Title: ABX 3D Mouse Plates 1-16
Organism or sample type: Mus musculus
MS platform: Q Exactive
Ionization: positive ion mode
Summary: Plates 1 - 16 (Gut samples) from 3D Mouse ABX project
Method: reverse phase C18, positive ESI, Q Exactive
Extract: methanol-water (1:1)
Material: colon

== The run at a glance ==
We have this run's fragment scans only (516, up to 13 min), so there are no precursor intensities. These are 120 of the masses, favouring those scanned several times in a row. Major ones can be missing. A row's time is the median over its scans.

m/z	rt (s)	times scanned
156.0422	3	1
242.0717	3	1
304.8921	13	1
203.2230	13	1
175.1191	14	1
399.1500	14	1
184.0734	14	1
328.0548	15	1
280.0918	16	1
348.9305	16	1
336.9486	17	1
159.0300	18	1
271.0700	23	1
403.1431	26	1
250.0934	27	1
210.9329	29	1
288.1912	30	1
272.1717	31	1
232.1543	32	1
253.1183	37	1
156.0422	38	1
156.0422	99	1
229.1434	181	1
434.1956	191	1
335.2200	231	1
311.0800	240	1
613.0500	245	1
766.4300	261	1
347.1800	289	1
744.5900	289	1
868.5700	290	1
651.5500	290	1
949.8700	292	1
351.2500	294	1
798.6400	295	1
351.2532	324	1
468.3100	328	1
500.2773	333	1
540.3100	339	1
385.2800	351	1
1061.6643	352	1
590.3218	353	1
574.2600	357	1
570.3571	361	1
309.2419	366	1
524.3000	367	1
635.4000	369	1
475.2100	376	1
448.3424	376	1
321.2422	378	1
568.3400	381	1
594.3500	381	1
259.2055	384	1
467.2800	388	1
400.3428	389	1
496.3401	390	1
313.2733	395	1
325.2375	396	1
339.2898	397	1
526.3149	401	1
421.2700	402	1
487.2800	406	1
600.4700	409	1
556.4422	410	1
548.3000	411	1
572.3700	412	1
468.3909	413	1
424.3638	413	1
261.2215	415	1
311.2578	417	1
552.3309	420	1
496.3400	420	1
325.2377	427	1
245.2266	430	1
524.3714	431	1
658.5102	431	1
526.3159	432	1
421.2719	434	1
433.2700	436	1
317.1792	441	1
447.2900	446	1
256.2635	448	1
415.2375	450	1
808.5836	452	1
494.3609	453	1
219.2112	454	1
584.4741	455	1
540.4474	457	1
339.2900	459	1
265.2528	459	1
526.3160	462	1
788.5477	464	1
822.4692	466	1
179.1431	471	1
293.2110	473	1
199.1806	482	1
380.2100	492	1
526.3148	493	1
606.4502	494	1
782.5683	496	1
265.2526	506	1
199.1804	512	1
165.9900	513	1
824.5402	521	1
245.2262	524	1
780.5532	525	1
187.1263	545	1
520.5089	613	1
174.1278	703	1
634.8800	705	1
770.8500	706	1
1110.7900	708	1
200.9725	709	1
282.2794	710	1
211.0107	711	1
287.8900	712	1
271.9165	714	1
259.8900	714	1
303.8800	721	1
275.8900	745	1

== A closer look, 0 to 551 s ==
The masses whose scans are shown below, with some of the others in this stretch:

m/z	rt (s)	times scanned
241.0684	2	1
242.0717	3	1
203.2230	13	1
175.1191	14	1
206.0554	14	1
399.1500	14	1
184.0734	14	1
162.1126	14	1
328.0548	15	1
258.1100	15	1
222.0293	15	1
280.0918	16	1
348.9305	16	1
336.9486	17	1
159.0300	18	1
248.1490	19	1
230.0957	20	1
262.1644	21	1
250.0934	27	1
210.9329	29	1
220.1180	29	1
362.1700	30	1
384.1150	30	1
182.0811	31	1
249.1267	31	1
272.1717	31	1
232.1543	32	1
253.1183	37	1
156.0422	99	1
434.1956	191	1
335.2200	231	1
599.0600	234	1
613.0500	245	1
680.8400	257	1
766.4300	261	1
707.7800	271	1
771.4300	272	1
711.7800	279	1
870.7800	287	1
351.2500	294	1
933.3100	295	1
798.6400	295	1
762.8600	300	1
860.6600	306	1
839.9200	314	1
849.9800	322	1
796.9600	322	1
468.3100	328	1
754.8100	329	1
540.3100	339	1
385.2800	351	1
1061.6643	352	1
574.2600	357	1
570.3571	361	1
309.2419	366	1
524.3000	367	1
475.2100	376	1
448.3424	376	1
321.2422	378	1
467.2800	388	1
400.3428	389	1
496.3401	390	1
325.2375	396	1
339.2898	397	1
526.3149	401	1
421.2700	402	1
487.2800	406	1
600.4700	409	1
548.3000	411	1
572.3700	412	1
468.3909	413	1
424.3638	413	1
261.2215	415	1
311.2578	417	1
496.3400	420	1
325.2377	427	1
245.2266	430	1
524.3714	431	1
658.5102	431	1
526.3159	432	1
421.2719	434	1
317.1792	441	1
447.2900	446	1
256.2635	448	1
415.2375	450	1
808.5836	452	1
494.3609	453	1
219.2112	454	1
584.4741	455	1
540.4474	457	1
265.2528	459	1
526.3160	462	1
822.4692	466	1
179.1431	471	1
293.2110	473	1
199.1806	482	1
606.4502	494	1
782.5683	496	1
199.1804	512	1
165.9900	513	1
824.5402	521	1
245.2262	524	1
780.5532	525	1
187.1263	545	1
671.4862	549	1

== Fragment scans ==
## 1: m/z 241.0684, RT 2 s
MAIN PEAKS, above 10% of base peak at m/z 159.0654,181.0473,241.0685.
triacetin, CC(=O)OCC(COC(C)=O)OC(C)=O or a close isomer (C9H14O6, [M+Na]+).
Possible structures for C9H14O6 [M+Na]+ (probability): 0.45 triacetin, CC(=O)OCC(COC(C)=O)OC(C)=O | 0.55 none of these
Peak formulas, by exact mass: m/z 159.0654 C7H11O4+ (C2H3NaO2 lost) | m/z 181.0473 C7H10NaO4+ (C2H4O2 lost) | m/z 241.0685 C9H14NaO6+ (precursor)

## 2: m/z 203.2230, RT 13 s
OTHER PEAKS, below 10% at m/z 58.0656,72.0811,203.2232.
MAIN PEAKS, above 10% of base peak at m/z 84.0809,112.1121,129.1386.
[M+H]+ of Spermine (C10H26N4); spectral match. NCCCNCCCCNCCCN. Class: Organic nitrogen compounds > Organonitrogen compounds.
Peak formulas, by exact mass: m/z 58.0656 C3H8N+ (C7H19N3 lost) | m/z 72.0811 C4H10N+ (C6H17N3 lost) | m/z 84.0809 C5H10N+ | m/z 129.1386 C7H17N2+ (C3H10N2 lost) | m/z 203.2232 C10H27N4+ (precursor)

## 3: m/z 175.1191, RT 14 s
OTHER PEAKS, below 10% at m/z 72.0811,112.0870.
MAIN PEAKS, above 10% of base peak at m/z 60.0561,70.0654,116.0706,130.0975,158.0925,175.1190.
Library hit: Arginine; C6H14N4O2; [M+H]+; N=C(N)NCCCC(N)C(=O)O.
Peak formulas, by exact mass: m/z 70.0654 C4H8N+ (C2H7N3O2 lost) | m/z 72.0811 C4H10N+ (C2H5N3O2 lost) | m/z 112.0870 C5H10N3+ (CH5NO2 lost) | m/z 116.0706 C5H10NO2+ (CH5N3 lost) | m/z 130.0975 C5H12N3O+ (CH3NO lost) | m/z 158.0925 C6H12N3O2+ (NH3 lost) | m/z 175.1190 C6H15N4O2+ (precursor)

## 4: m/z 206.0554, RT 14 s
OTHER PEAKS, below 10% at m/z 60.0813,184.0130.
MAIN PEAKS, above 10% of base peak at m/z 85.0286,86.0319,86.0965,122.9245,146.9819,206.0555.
Likely Phosphocholine, C[N+](C)(C)CCOP(=O)([O-])O (C5H14NO4P, [M+Na]+). Class: Organic phosphoric acids and derivatives.
Possible structures for C5H14NO4P [M+Na]+ (probability): 0.87 Phosphocholine, C[N+](C)(C)CCOP(=O)([O-])O | 0.13 none of these
Peak formulas, by exact mass: m/z 60.0813 C3H10N+ protonated trimethylamine | m/z 86.0965 C5H12N+ (H2NaO4P lost) | m/z 146.9819 C2H5NaO4P+ (C3H9N lost) | m/z 206.0555 C5H14NNaO4P+ (precursor)

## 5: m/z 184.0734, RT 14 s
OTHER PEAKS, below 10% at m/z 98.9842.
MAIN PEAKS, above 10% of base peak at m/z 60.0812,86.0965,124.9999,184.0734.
Comes out with scan 4, and the two masses fit one molecule, C5H14NO4P, as [M+Na]+ there and [M+H]+ here. That would make the ion C5H15NO4P+.
Possible structures for C5H14NO4P [M]+ (probability): 0.48 Phosphocholine, C[N+](C)(C)CCOP(=O)([O-])O | 0.52 none of these
Peak formulas, by exact mass: m/z 60.0812 C3H10N+ (C2H5O4P lost) | m/z 86.0965 C5H12N+ (H3PO4 lost) | m/z 98.9842 H4O4P+ (C5H11N lost) | m/z 124.9999 C2H6O4P+ (C3H9N lost) | m/z 184.0734 C5H15NO4P+ (precursor)

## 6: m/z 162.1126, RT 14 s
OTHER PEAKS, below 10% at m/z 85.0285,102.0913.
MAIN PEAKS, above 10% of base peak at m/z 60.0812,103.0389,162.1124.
Composition C7H16NO3+; not identified further.
Peak formulas, by exact mass: m/z 60.0812 C3H10N+ (C4H6O3 lost) | m/z 85.0285 C4H5O2+ | m/z 102.0913 C5H12NO+ (C2H4O2 lost) | m/z 103.0389 C4H7O3+ (C3H9N lost) | m/z 162.1124 C7H16NO3+ (precursor)

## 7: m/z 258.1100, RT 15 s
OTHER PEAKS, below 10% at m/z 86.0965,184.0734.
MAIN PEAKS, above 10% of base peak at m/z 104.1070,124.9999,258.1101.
Putatively Glycero-3-phosphocholine (C8H21NO6P, [M]+): OC(CO)COP(=O)(O)OCC[N+](C)(C)C.
Peak formulas, by exact mass: m/z 86.0965 C5H12N+ (C3H9O6P lost) | m/z 104.1070 C5H14NO+ (C3H7O5P lost) | m/z 124.9999 C2H6O4P+ (C6H15NO2 lost) | m/z 184.0734 C5H15NO4P+ (C3H6O2 lost) | m/z 258.1101 C8H21NO6P+ (precursor)

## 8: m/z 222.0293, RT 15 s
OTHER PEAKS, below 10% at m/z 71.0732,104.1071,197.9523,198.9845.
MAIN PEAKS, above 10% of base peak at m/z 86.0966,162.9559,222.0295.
Comes out with scan 4, and together they fit one molecule, C5H14NO4P, as [M+Na]+ there and [M+K]+ here. [M+K]+ of C5H14NO4P: Phosphocholine, C[N+](C)(C)CCOP(=O)([O-])O.
Possible structures for C5H14NO4P [M+K]+ (probability): 0.92 Phosphocholine, C[N+](C)(C)CCOP(=O)([O-])O | 0.08 none of these
Peak formulas, by exact mass: m/z 86.0966 C5H12N+ (H2KO4P lost) | m/z 104.1071 C5H14NO+ choline | m/z 162.9559 C2H5KO4P+ (C3H9N lost) | m/z 222.0295 C5H14KNO4P+ (precursor)

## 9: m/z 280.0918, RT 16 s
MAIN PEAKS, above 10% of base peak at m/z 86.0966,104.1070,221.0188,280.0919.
[M+Na]+ of C8H20NO6P: Glycero-3-phosphocholine, C[N+](C)(C)CCOP(=O)([O-])OCC(O)CO. Class: Glycerophospholipids.
Possible structures for C8H20NO6P [M+Na]+ (probability): 0.98 Glycero-3-phosphocholine, C[N+](C)(C)CCOP(=O)([O-])OCC(O)CO | 0.02 none of these
Peak formulas, by exact mass: m/z 86.0966 C5H12N+ (C3H8NaO6P lost) | m/z 104.1070 C5H14NO+ choline | m/z 221.0188 C5H11NaO6P+ (C3H9N lost) | m/z 280.0919 C8H20NNaO6P+ (precursor)

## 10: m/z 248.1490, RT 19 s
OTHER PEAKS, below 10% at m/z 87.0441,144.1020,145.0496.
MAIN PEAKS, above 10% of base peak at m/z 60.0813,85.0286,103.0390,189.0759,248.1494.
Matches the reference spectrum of CAR 4:0;O: C11H21NO5, ion [M+H]+. Only the carbons, unsaturation and extra oxygens of the chain are known. (acylcarnitine).
Peak formulas, by exact mass: m/z 60.0813 C3H10N+ (C8H12O5 lost) | m/z 85.0286 C4H5O2+ (C7H17NO3 lost) | m/z 103.0390 C4H7O3+ (C7H15NO2 lost) | m/z 144.1020 C7H14NO2+ (C4H8O3 lost) | m/z 189.0759 C8H13O5+ (C3H9N lost) | m/z 248.1494 C11H22NO5+ (precursor)

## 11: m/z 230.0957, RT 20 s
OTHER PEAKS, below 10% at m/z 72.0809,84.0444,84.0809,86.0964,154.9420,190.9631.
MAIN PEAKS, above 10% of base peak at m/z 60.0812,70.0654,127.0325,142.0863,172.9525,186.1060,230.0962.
Composition C9H16N3O2S+; not identified further. Class: Carboxylic acids and derivatives.
Peak formulas, by exact mass: m/z 60.0812 C3H10N+ (C6H6N2O2S lost) | m/z 70.0654 C4H8N+ (C5H8N2O2S lost) | m/z 72.0809 C4H10N+ (C5H6N2O2S lost) | m/z 84.0444 C4H6NO+ (C5H10N2OS lost) | m/z 84.0809 C5H10N+ (C4H6N2O2S lost) | m/z 86.0964 C5H12N+ (C4H4N2O2S lost) | m/z 127.0325 C5H7N2S+ (C4H9NO2 lost) | m/z 142.0863 C7H12NO2+ (C2H4N2S lost) | m/z 186.1060 C8H16N3S+ (CO2 lost) | m/z 230.0962 C9H16N3O2S+ (precursor)

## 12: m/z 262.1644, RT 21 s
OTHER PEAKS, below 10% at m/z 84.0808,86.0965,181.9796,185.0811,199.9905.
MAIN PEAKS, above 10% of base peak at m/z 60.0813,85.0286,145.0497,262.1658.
Fragments are those of a acylcarnitine. Mass fits CAR 5:0;O, C12H23NO5, as [M+H]+.
Peak formulas, by exact mass: m/z 60.0813 C3H10N+ | m/z 84.0808 C5H10N+ (C7H14O5 lost) | m/z 85.0286 C4H5O2+ (C8H19NO3 lost) | m/z 86.0965 C5H12N+ (C7H12O5 lost) | m/z 145.0497 C6H9O4+ (C6H15NO lost) | m/z 185.0811 C9H13O4+ | m/z 262.1658 C12H24NO5+ (precursor)

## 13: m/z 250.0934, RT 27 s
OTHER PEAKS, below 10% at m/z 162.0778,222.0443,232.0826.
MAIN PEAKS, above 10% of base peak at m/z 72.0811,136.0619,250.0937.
Composition C10H12N5O3+; not identified further.
Peak formulas, by exact mass: m/z 136.0619 C5H6N5+ (C5H6O3 lost) | m/z 162.0778 C7H8N5+ (C3H4O3 lost) | m/z 232.0826 C10H10N5O2+ (H2O lost) | m/z 250.0937 C10H12N5O3+ (precursor)

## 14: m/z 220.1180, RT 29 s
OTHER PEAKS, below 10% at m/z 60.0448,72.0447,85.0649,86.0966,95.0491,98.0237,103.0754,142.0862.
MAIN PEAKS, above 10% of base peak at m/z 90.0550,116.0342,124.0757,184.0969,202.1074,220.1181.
Neutral formula C9H17NO5 ([M+H]+); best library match pantothenic acid, SMILES CC(C)(CO)C(O)C(=O)NCCC(=O)O.
Peak formulas, by exact mass: m/z 72.0447 C3H6NO+ (C6H12O4 lost) | m/z 85.0649 C5H9O+ (C4H9NO4 lost) | m/z 86.0966 C5H12N+ (C4H6O5 lost) | m/z 90.0550 C3H8NO2+ (C6H10O3 lost) | m/z 95.0491 C6H7O+ | m/z 98.0237 C4H4NO2+ | m/z 103.0754 C5H11O2+ (C4H7NO3 lost) | m/z 116.0342 C4H6NO3+ (C5H12O2 lost) | m/z 124.0757 C7H10NO+ | m/z 142.0862 C7H12NO2+ (C2H6O3 lost) | m/z 184.0969 C9H14NO3+ (2 H2O lost) | m/z 202.1074 C9H16NO4+ (H2O lost) | m/z 220.1181 C9H18NO5+ (precursor)

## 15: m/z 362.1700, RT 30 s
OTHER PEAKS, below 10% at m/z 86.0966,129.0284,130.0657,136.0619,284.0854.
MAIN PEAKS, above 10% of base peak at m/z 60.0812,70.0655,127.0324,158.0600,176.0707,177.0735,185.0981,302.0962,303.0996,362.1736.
Small ions: 136.0619 C5H6N5+, 130.0657 C9H8N+, 86.0966 C5H12N+, 70.0655 C4H8N+, 60.0812 C3H10N+.

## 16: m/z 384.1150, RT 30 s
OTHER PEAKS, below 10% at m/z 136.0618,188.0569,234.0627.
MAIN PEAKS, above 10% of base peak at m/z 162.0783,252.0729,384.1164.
Putatively S-N6-succinyladenosine (C14H17N5O8, [M+H]+): c1nc2c(NC(CC(=O)O)C(=O)O)ncnc2n1C1OC(CO)C(O)C1O.
Peak formulas, by exact mass: m/z 136.0618 C5H6N5+ protonated adenine | m/z 162.0783 C7H8N5+ | m/z 188.0569 C8H6N5O+ (C6H12O7 lost) | m/z 234.0627 C9H8N5O3+ (C5H10O5 lost) | m/z 252.0729 C9H10N5O4+ (C5H8O4 lost) | m/z 384.1164 C14H18N5O8+ (precursor)

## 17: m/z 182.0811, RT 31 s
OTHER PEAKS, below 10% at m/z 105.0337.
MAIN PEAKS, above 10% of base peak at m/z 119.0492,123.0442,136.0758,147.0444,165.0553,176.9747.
Putatively Tyrosine (C9H11NO3, [M+H]+): NC(Cc1ccc(O)cc1)C(=O)O.
Peak formulas, by exact mass: m/z 119.0492 C8H7O+ (CH5NO2 lost) | m/z 123.0442 C7H7O2+ (C2H5NO lost) | m/z 136.0758 C8H10NO+ (CH2O2 lost) | m/z 147.0444 C9H7O2+ (H2O + NH3 lost) | m/z 165.0553 C9H9O3+ (NH3 lost)

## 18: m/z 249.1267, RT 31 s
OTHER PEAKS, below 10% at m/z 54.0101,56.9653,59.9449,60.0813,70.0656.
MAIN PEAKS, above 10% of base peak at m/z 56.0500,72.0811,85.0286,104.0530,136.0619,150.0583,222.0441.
Composition C10H21N2O3S+; not identified further. Class: Carboxylic acids and derivatives.
Peak formulas, by exact mass: m/z 56.0500 C3H6N+ (C7H15NO3S lost) | m/z 60.0813 C3H10N+ (C7H11NO3S lost) | m/z 70.0656 C4H8N+ (C6H13NO3S lost) | m/z 72.0811 C4H10N+ (C6H11NO3S lost) | m/z 85.0286 C4H5O2+ (C6H16N2OS lost) | m/z 104.0530 C4H10NS+ (C6H11NO3 lost) | m/z 150.0583 C5H12NO2S+ (C5H9NO lost)

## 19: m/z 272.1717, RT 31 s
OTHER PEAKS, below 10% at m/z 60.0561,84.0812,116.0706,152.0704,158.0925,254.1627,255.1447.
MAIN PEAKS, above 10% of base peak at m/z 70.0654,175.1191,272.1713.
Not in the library, but it fragments like isoleucylarginine (CCC(C)C(N)C(=O)NC(CCCN=C(N)N)C(=O)O) offset by -16.0313 = -CH4. That gives C11H21N5O3 ([M+H]+). The formula is firmer than the structure.
Peak formulas, by exact mass: m/z 70.0654 C4H8N+ | m/z 84.0812 C5H10N+ (C6H12N4O3 lost) | m/z 116.0706 C5H10NO2+ (C6H12N4O lost) | m/z 158.0925 C6H12N3O2+ (C5H10N2O lost) | m/z 175.1191 C6H15N4O2+ (C5H7NO lost) | m/z 255.1447 C11H19N4O3+ (NH3 lost) | m/z 272.1713 C11H22N5O3+ (precursor)

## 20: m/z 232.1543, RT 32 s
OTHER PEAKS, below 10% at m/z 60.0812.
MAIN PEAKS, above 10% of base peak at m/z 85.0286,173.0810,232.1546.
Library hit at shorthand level: CAR 4:0 | C11H22NO4 | [M]+.
Peak formulas, by exact mass: m/z 60.0812 C3H10N+ (C8H12O4 lost) | m/z 85.0286 C4H5O2+ (C7H17NO2 lost) | m/z 173.0810 C8H13O4+ (C3H9N lost) | m/z 232.1546 C11H22NO4+ (precursor)

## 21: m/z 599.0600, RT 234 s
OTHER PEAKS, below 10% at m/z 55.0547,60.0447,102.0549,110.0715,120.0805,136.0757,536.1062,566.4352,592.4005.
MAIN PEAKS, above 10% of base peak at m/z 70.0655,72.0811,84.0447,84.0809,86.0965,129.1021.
Small ions: 136.0757 C8H10NO+, 129.1021 C6H13N2O+, 120.0805 C8H10N+, 110.0715 C5H8N3+, 102.0549 C4H8NO2+, 86.0965 C5H12N+, 84.0809 C5H10N+, 84.0447 C4H6NO+, 72.0811 C4H10N+, 70.0655 C4H8N+, 60.0447 C2H6NO+, 55.0547 C4H7+. Commonly read as 86.0965 (leucine or isoleucine immonium), 84.0809 (lysine or pipecolate immonium), 84.0447 (glutamate or glutamine fragment), though other structures fit.

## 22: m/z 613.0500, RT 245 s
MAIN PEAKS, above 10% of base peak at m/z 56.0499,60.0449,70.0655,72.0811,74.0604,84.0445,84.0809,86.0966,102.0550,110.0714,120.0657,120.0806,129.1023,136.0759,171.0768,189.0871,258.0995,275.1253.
Small ions: 171.0768 C7H11N2O3+, 136.0759 C8H10NO+, 129.1023 C6H13N2O+, 120.0806 C8H10N+, 120.0657 C4H10NO3+, 110.0714 C5H8N3+, 102.0550 C4H8NO2+, 86.0966 C5H12N+, 84.0809 C5H10N+, 84.0445 C4H6NO+, 74.0604 C3H8NO+, 72.0811 C4H10N+, 70.0655 C4H8N+, 60.0449 C2H6NO+, 56.0499 C3H6N+. Commonly read as 136.0759 (tyrosine immonium), 120.0806 (phenylalanine immonium), 110.0714 (histidine immonium), though other structures fit.

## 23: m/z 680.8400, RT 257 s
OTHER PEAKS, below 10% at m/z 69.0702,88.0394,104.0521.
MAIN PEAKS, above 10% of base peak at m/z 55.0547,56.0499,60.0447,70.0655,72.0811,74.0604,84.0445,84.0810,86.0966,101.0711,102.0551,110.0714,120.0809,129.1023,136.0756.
Small ions: 136.0756 C8H10NO+, 129.1023 C6H13N2O+, 120.0809 C8H10N+, 110.0714 C5H8N3+, 102.0551 C4H8NO2+, 101.0711 C4H9N2O+, 86.0966 C5H12N+, 84.0810 C5H10N+, 84.0445 C4H6NO+, 74.0604 C3H8NO+, 72.0811 C4H10N+, 70.0655 C4H8N+, 69.0702 C5H9+, 60.0447 C2H6NO+, 56.0499 C3H6N+, 55.0547 C4H7+. Commonly read as 136.0756 (tyrosine immonium), 120.0809 (phenylalanine immonium), 110.0714 (histidine immonium), though other structures fit.

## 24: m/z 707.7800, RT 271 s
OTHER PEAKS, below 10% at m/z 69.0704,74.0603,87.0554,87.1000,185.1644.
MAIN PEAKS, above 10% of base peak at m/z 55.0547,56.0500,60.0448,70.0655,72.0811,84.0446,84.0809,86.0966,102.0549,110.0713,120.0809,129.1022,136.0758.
Small ions: 136.0758 C8H10NO+, 129.1022 C6H13N2O+, 120.0809 C8H10N+, 110.0713 C5H8N3+, 102.0549 C4H8NO2+, 87.0554 C3H7N2O+, 86.0966 C5H12N+, 84.0809 C5H10N+, 84.0446 C4H6NO+, 74.0603 C3H8NO+, 72.0811 C4H10N+, 70.0655 C4H8N+, 60.0448 C2H6NO+, 56.0500 C3H6N+, 55.0547 C4H7+. Commonly read as 136.0758 (tyrosine immonium), 120.0809 (phenylalanine immonium), 110.0713 (histidine immonium), though other structures fit.

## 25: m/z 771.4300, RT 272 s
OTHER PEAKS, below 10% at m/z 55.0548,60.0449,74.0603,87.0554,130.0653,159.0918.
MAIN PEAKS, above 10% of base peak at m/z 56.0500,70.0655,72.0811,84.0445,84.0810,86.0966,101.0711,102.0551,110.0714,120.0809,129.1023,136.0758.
Small ions: 159.0918 C10H11N2+, 136.0758 C8H10NO+, 130.0653 C9H8N+, 129.1023 C6H13N2O+, 120.0809 C8H10N+, 110.0714 C5H8N3+, 102.0551 C4H8NO2+, 101.0711 C4H9N2O+, 87.0554 C3H7N2O+, 86.0966 C5H12N+, 84.0810 C5H10N+, 84.0445 C4H6NO+, 74.0603 C3H8NO+, 72.0811 C4H10N+, 70.0655 C4H8N+, 60.0449 C2H6NO+, 56.0500 C3H6N+, 55.0548 C4H7+. Commonly read as 136.0758 (tyrosine immonium), 120.0809 (phenylalanine immonium), 110.0714 (histidine immonium), though other structures fit.

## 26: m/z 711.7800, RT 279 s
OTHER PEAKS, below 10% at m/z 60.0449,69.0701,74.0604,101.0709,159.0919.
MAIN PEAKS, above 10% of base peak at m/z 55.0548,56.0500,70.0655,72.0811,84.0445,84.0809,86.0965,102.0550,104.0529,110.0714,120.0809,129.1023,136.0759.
Small ions: 159.0919 C10H11N2+, 136.0759 C8H10NO+, 129.1023 C6H13N2O+, 120.0809 C8H10N+, 110.0714 C5H8N3+, 102.0550 C4H8NO2+, 101.0709 C4H9N2O+, 86.0965 C5H12N+, 84.0809 C5H10N+, 84.0445 C4H6NO+, 74.0604 C3H8NO+, 72.0811 C4H10N+, 70.0655 C4H8N+, 69.0701 C5H9+, 60.0449 C2H6NO+, 56.0500 C3H6N+, 55.0548 C4H7+. Commonly read as 136.0759 (tyrosine immonium), 120.0809 (phenylalanine immonium), 110.0714 (histidine immonium), though other structures fit.

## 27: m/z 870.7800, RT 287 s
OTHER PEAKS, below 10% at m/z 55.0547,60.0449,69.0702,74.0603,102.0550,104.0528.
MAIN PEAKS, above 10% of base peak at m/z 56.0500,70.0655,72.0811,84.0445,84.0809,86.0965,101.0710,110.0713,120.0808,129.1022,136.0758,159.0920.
Small ions: 159.0920 C10H11N2+, 136.0758 C8H10NO+, 129.1022 C6H13N2O+, 120.0808 C8H10N+, 110.0713 C5H8N3+, 102.0550 C4H8NO2+, 101.0710 C4H9N2O+, 86.0965 C5H12N+, 84.0809 C5H10N+, 84.0445 C4H6NO+, 74.0603 C3H8NO+, 72.0811 C4H10N+, 70.0655 C4H8N+, 69.0702 C5H9+, 60.0449 C2H6NO+, 56.0500 C3H6N+, 55.0547 C4H7+. Commonly read as 136.0758 (tyrosine immonium), 120.0808 (phenylalanine immonium), 110.0713 (histidine immonium), though other structures fit.

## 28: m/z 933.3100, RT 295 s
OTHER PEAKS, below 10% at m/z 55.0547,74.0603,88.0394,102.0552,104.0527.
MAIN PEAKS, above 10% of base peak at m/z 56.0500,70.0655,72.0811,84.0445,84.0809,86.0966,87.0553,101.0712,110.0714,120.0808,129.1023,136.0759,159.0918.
Small ions: 159.0918 C10H11N2+, 136.0759 C8H10NO+, 129.1023 C6H13N2O+, 120.0808 C8H10N+, 110.0714 C5H8N3+, 102.0552 C4H8NO2+, 101.0712 C4H9N2O+, 88.0394 C3H6NO2+, 87.0553 C3H7N2O+, 86.0966 C5H12N+, 84.0809 C5H10N+, 84.0445 C4H6NO+, 74.0603 C3H8NO+, 72.0811 C4H10N+, 70.0655 C4H8N+, 56.0500 C3H6N+, 55.0547 C4H7+. Commonly read as 136.0759 (tyrosine immonium), 120.0808 (phenylalanine immonium), 110.0714 (histidine immonium), though other structures fit.

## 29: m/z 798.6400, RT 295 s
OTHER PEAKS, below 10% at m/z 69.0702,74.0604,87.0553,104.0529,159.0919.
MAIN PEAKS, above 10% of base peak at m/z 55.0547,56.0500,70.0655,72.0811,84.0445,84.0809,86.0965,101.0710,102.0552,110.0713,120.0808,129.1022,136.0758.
Small ions: 159.0919 C10H11N2+, 136.0758 C8H10NO+, 129.1022 C6H13N2O+, 120.0808 C8H10N+, 110.0713 C5H8N3+, 102.0552 C4H8NO2+, 101.0710 C4H9N2O+, 87.0553 C3H7N2O+, 86.0965 C5H12N+, 84.0809 C5H10N+, 84.0445 C4H6NO+, 74.0604 C3H8NO+, 72.0811 C4H10N+, 70.0655 C4H8N+, 69.0702 C5H9+, 56.0500 C3H6N+, 55.0547 C4H7+. Commonly read as 136.0758 (tyrosine immonium), 120.0808 (phenylalanine immonium), 110.0713 (histidine immonium), though other structures fit.

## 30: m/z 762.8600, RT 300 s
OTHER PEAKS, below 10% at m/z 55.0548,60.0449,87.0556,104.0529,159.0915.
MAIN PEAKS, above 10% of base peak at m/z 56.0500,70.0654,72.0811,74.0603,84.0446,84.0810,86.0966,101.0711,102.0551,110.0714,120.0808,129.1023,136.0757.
Small ions: 159.0915 C10H11N2+, 136.0757 C8H10NO+, 129.1023 C6H13N2O+, 120.0808 C8H10N+, 110.0714 C5H8N3+, 102.0551 C4H8NO2+, 101.0711 C4H9N2O+, 87.0556 C3H7N2O+, 86.0966 C5H12N+, 84.0810 C5H10N+, 84.0446 C4H6NO+, 74.0603 C3H8NO+, 72.0811 C4H10N+, 70.0654 C4H8N+, 60.0449 C2H6NO+, 56.0500 C3H6N+, 55.0548 C4H7+. Commonly read as 136.0757 (tyrosine immonium), 120.0808 (phenylalanine immonium), 110.0714 (histidine immonium), though other structures fit.

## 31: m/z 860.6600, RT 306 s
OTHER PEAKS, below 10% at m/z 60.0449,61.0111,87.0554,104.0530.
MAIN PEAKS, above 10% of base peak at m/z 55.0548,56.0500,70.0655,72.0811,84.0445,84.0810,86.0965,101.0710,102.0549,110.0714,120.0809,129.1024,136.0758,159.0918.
Small ions: 159.0918 C10H11N2+, 136.0758 C8H10NO+, 129.1024 C6H13N2O+, 120.0809 C8H10N+, 110.0714 C5H8N3+, 102.0549 C4H8NO2+, 101.0710 C4H9N2O+, 87.0554 C3H7N2O+, 86.0965 C5H12N+, 84.0810 C5H10N+, 84.0445 C4H6NO+, 72.0811 C4H10N+, 70.0655 C4H8N+, 60.0449 C2H6NO+, 56.0500 C3H6N+, 55.0548 C4H7+. Commonly read as 136.0758 (tyrosine immonium), 120.0809 (phenylalanine immonium), 110.0714 (histidine immonium), though other structures fit.

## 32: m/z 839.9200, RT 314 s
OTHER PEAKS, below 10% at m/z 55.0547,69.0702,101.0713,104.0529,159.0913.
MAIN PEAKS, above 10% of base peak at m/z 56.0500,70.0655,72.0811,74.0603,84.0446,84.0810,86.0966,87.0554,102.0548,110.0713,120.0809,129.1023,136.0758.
Small ions: 159.0913 C10H11N2+, 136.0758 C8H10NO+, 129.1023 C6H13N2O+, 120.0809 C8H10N+, 110.0713 C5H8N3+, 102.0548 C4H8NO2+, 101.0713 C4H9N2O+, 87.0554 C3H7N2O+, 86.0966 C5H12N+, 84.0810 C5H10N+, 84.0446 C4H6NO+, 74.0603 C3H8NO+, 72.0811 C4H10N+, 70.0655 C4H8N+, 69.0702 C5H9+, 56.0500 C3H6N+, 55.0547 C4H7+. Commonly read as 136.0758 (tyrosine immonium), 120.0809 (phenylalanine immonium), 110.0713 (histidine immonium), though other structures fit.

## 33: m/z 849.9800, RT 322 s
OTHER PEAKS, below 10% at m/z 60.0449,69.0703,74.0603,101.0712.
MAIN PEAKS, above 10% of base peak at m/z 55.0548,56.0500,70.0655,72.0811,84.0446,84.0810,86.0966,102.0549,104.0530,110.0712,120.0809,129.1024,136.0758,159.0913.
Small ions: 159.0913 C10H11N2+, 136.0758 C8H10NO+, 129.1024 C6H13N2O+, 120.0809 C8H10N+, 110.0712 C5H8N3+, 102.0549 C4H8NO2+, 101.0712 C4H9N2O+, 86.0966 C5H12N+, 84.0810 C5H10N+, 84.0446 C4H6NO+, 74.0603 C3H8NO+, 72.0811 C4H10N+, 70.0655 C4H8N+, 69.0703 C5H9+, 60.0449 C2H6NO+, 56.0500 C3H6N+, 55.0548 C4H7+. Commonly read as 136.0758 (tyrosine immonium), 120.0809 (phenylalanine immonium), 110.0712 (histidine immonium), though other structures fit.

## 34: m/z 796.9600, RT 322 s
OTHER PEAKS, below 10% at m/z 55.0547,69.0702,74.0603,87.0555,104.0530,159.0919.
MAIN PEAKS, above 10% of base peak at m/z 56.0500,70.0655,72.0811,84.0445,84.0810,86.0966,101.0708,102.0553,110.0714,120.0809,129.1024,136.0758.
Small ions: 159.0919 C10H11N2+, 136.0758 C8H10NO+, 129.1024 C6H13N2O+, 120.0809 C8H10N+, 110.0714 C5H8N3+, 102.0553 C4H8NO2+, 101.0708 C4H9N2O+, 87.0555 C3H7N2O+, 86.0966 C5H12N+, 84.0810 C5H10N+, 84.0445 C4H6NO+, 74.0603 C3H8NO+, 72.0811 C4H10N+, 70.0655 C4H8N+, 69.0702 C5H9+, 56.0500 C3H6N+, 55.0547 C4H7+. Commonly read as 136.0758 (tyrosine immonium), 120.0809 (phenylalanine immonium), 110.0714 (histidine immonium), though other structures fit.

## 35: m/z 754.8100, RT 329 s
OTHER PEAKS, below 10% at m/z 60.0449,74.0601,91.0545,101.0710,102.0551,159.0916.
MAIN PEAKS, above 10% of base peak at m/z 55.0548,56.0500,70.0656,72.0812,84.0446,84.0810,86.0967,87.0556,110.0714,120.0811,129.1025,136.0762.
Small ions: 136.0762 C8H10NO+, 129.1025 C6H13N2O+, 120.0811 C8H10N+, 110.0714 C5H8N3+, 102.0551 C4H8NO2+, 87.0556 C3H7N2O+, 86.0967 C5H12N+, 84.0810 C5H10N+, 84.0446 C4H6NO+, 74.0601 C3H8NO+, 72.0812 C4H10N+, 70.0656 C4H8N+, 60.0449 C2H6NO+, 56.0500 C3H6N+, 55.0548 C4H7+. Commonly read as 136.0762 (tyrosine immonium), 120.0811 (phenylalanine immonium), 110.0714 (histidine immonium), though other structures fit.

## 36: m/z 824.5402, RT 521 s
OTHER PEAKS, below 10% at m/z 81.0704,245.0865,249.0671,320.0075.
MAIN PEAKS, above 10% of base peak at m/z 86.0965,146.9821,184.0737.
Ion formula probably C43H80NNaO10P+. Another ion of the same compound would help confirm this.
Peak formulas, by exact mass: m/z 81.0704 C6H9+ | m/z 86.0965 C5H12N+ | m/z 146.9821 C2H5NaO4P+

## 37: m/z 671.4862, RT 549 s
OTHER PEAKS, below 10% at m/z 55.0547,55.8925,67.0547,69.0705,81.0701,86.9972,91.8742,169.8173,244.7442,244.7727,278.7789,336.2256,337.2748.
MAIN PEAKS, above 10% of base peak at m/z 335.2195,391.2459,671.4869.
Ion formula probably C39H68NaO7+. The call may need more than this one scan.
Peak formulas, by exact mass: m/z 55.0547 C4H7+ | m/z 67.0547 C5H7+ | m/z 69.0705 C5H9+ | m/z 81.0701 C6H9+ | m/z 335.2195 C18H32NaO4+ | m/z 337.2748 C21H37O3+ | m/z 391.2459 C21H36NaO5+ | m/z 671.4869 C39H68NaO7+ (precursor)

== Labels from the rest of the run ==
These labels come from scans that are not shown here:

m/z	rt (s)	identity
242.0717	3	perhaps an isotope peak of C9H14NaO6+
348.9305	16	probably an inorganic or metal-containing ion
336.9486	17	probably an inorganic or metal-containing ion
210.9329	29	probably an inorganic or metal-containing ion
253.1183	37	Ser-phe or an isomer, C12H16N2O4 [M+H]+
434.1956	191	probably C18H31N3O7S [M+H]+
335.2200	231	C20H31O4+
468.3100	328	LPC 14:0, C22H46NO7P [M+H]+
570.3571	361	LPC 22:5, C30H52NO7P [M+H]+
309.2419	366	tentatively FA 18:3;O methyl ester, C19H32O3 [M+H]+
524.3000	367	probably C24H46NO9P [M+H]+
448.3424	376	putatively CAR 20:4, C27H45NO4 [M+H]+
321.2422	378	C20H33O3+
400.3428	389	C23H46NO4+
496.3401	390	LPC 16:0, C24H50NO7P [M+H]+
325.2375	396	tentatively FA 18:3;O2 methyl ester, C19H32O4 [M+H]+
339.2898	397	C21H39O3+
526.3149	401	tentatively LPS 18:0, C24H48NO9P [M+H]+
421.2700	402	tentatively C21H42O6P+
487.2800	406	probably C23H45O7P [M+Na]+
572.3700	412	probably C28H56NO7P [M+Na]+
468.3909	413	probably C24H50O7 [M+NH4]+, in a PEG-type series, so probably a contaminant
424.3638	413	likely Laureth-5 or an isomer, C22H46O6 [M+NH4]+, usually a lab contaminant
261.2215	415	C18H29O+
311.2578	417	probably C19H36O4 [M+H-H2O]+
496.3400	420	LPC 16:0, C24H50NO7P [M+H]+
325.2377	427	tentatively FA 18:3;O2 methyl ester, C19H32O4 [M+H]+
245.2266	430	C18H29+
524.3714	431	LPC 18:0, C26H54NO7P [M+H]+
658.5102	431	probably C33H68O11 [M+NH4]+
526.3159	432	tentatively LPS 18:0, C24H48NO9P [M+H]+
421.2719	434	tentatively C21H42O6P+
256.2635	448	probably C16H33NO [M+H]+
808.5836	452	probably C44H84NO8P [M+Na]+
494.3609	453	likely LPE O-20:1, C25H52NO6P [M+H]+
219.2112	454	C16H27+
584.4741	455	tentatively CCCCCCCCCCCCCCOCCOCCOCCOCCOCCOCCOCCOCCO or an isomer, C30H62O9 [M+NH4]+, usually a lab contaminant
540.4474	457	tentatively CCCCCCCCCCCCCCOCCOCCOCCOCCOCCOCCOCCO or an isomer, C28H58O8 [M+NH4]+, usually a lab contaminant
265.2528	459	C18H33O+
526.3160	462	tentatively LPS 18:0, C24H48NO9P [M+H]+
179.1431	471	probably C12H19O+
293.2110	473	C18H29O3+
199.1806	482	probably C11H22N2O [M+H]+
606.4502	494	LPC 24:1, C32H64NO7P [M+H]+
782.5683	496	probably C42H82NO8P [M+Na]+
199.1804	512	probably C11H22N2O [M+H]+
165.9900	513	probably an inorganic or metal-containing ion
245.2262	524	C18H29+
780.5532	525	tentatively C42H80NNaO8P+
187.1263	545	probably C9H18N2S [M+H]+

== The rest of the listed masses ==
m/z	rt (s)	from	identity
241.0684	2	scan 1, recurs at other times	triacetin or an isomer, C9H14O6 [M+Na]+ (perhaps background, or a peak's tail)
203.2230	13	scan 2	putatively Spermine, C10H26N4 [M+H]+
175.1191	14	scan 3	putatively Arginine, C6H14N4O2 [M+H]+
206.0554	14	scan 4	likely Phosphocholine, C5H14NO4P [M+Na]+
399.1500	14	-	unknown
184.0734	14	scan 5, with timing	probably [M+H]+ of the molecule that gives 206.0554 (likely Phosphocholine)
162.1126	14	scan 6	C7H16NO3+
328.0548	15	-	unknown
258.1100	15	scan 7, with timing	putatively Glycero-3-phosphocholine, C8H21NO6P [M]+, though it may just be [M+H]+ of the molecule that gives 280.0918 (Glycero-3-phosphocholine)
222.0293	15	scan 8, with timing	probably [M+K]+ of the molecule that gives 206.0554 (likely Phosphocholine)
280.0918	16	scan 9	Glycero-3-phosphocholine, C8H20NO6P [M+Na]+
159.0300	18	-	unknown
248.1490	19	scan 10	putatively CAR 4:0;O, C11H21NO5 [M+H]+
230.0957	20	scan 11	C9H16N3O2S+
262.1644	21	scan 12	CAR 5:0;O, C12H23NO5 [M+H]+
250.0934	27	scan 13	C10H12N5O3+
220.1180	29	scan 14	putatively pantothenic acid, C9H17NO5 [M+H]+
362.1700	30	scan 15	unknown
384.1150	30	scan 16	putatively S-N6-succinyladenosine, C14H17N5O8 [M+H]+
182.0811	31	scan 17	putatively Tyrosine, C9H11NO3 [M+H]+
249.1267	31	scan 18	C10H21N2O3S+
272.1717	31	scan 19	probably C11H21N5O3 [M+H]+
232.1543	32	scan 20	putatively CAR 4:0, C11H22NO4 [M]+
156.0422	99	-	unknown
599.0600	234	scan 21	unknown
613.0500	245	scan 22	unknown
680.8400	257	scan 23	unknown
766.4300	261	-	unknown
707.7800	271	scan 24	unknown
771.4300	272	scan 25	unknown
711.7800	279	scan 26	unknown
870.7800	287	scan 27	unknown
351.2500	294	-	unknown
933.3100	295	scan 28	unknown
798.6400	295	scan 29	unknown
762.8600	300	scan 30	unknown
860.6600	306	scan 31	unknown
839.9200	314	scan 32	unknown
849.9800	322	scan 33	unknown
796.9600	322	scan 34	unknown
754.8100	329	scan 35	unknown
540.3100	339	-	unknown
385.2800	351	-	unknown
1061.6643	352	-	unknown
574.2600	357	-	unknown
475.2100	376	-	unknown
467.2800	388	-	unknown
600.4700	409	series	probably an ethoxylated polymer, one of a series with steps of C2H4O
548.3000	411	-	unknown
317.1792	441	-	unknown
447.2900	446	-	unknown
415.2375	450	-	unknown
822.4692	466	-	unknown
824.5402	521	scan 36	tentatively C43H80NNaO10P+
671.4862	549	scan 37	tentatively C39H68NaO7+

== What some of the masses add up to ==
- At 14 s, 3 masses probably come from one molecule, likely Phosphocholine (C5H14NO4P): 206.0554 [M+Na]+, 184.0734 [M+H]+ and 222.0293 [M+K]+.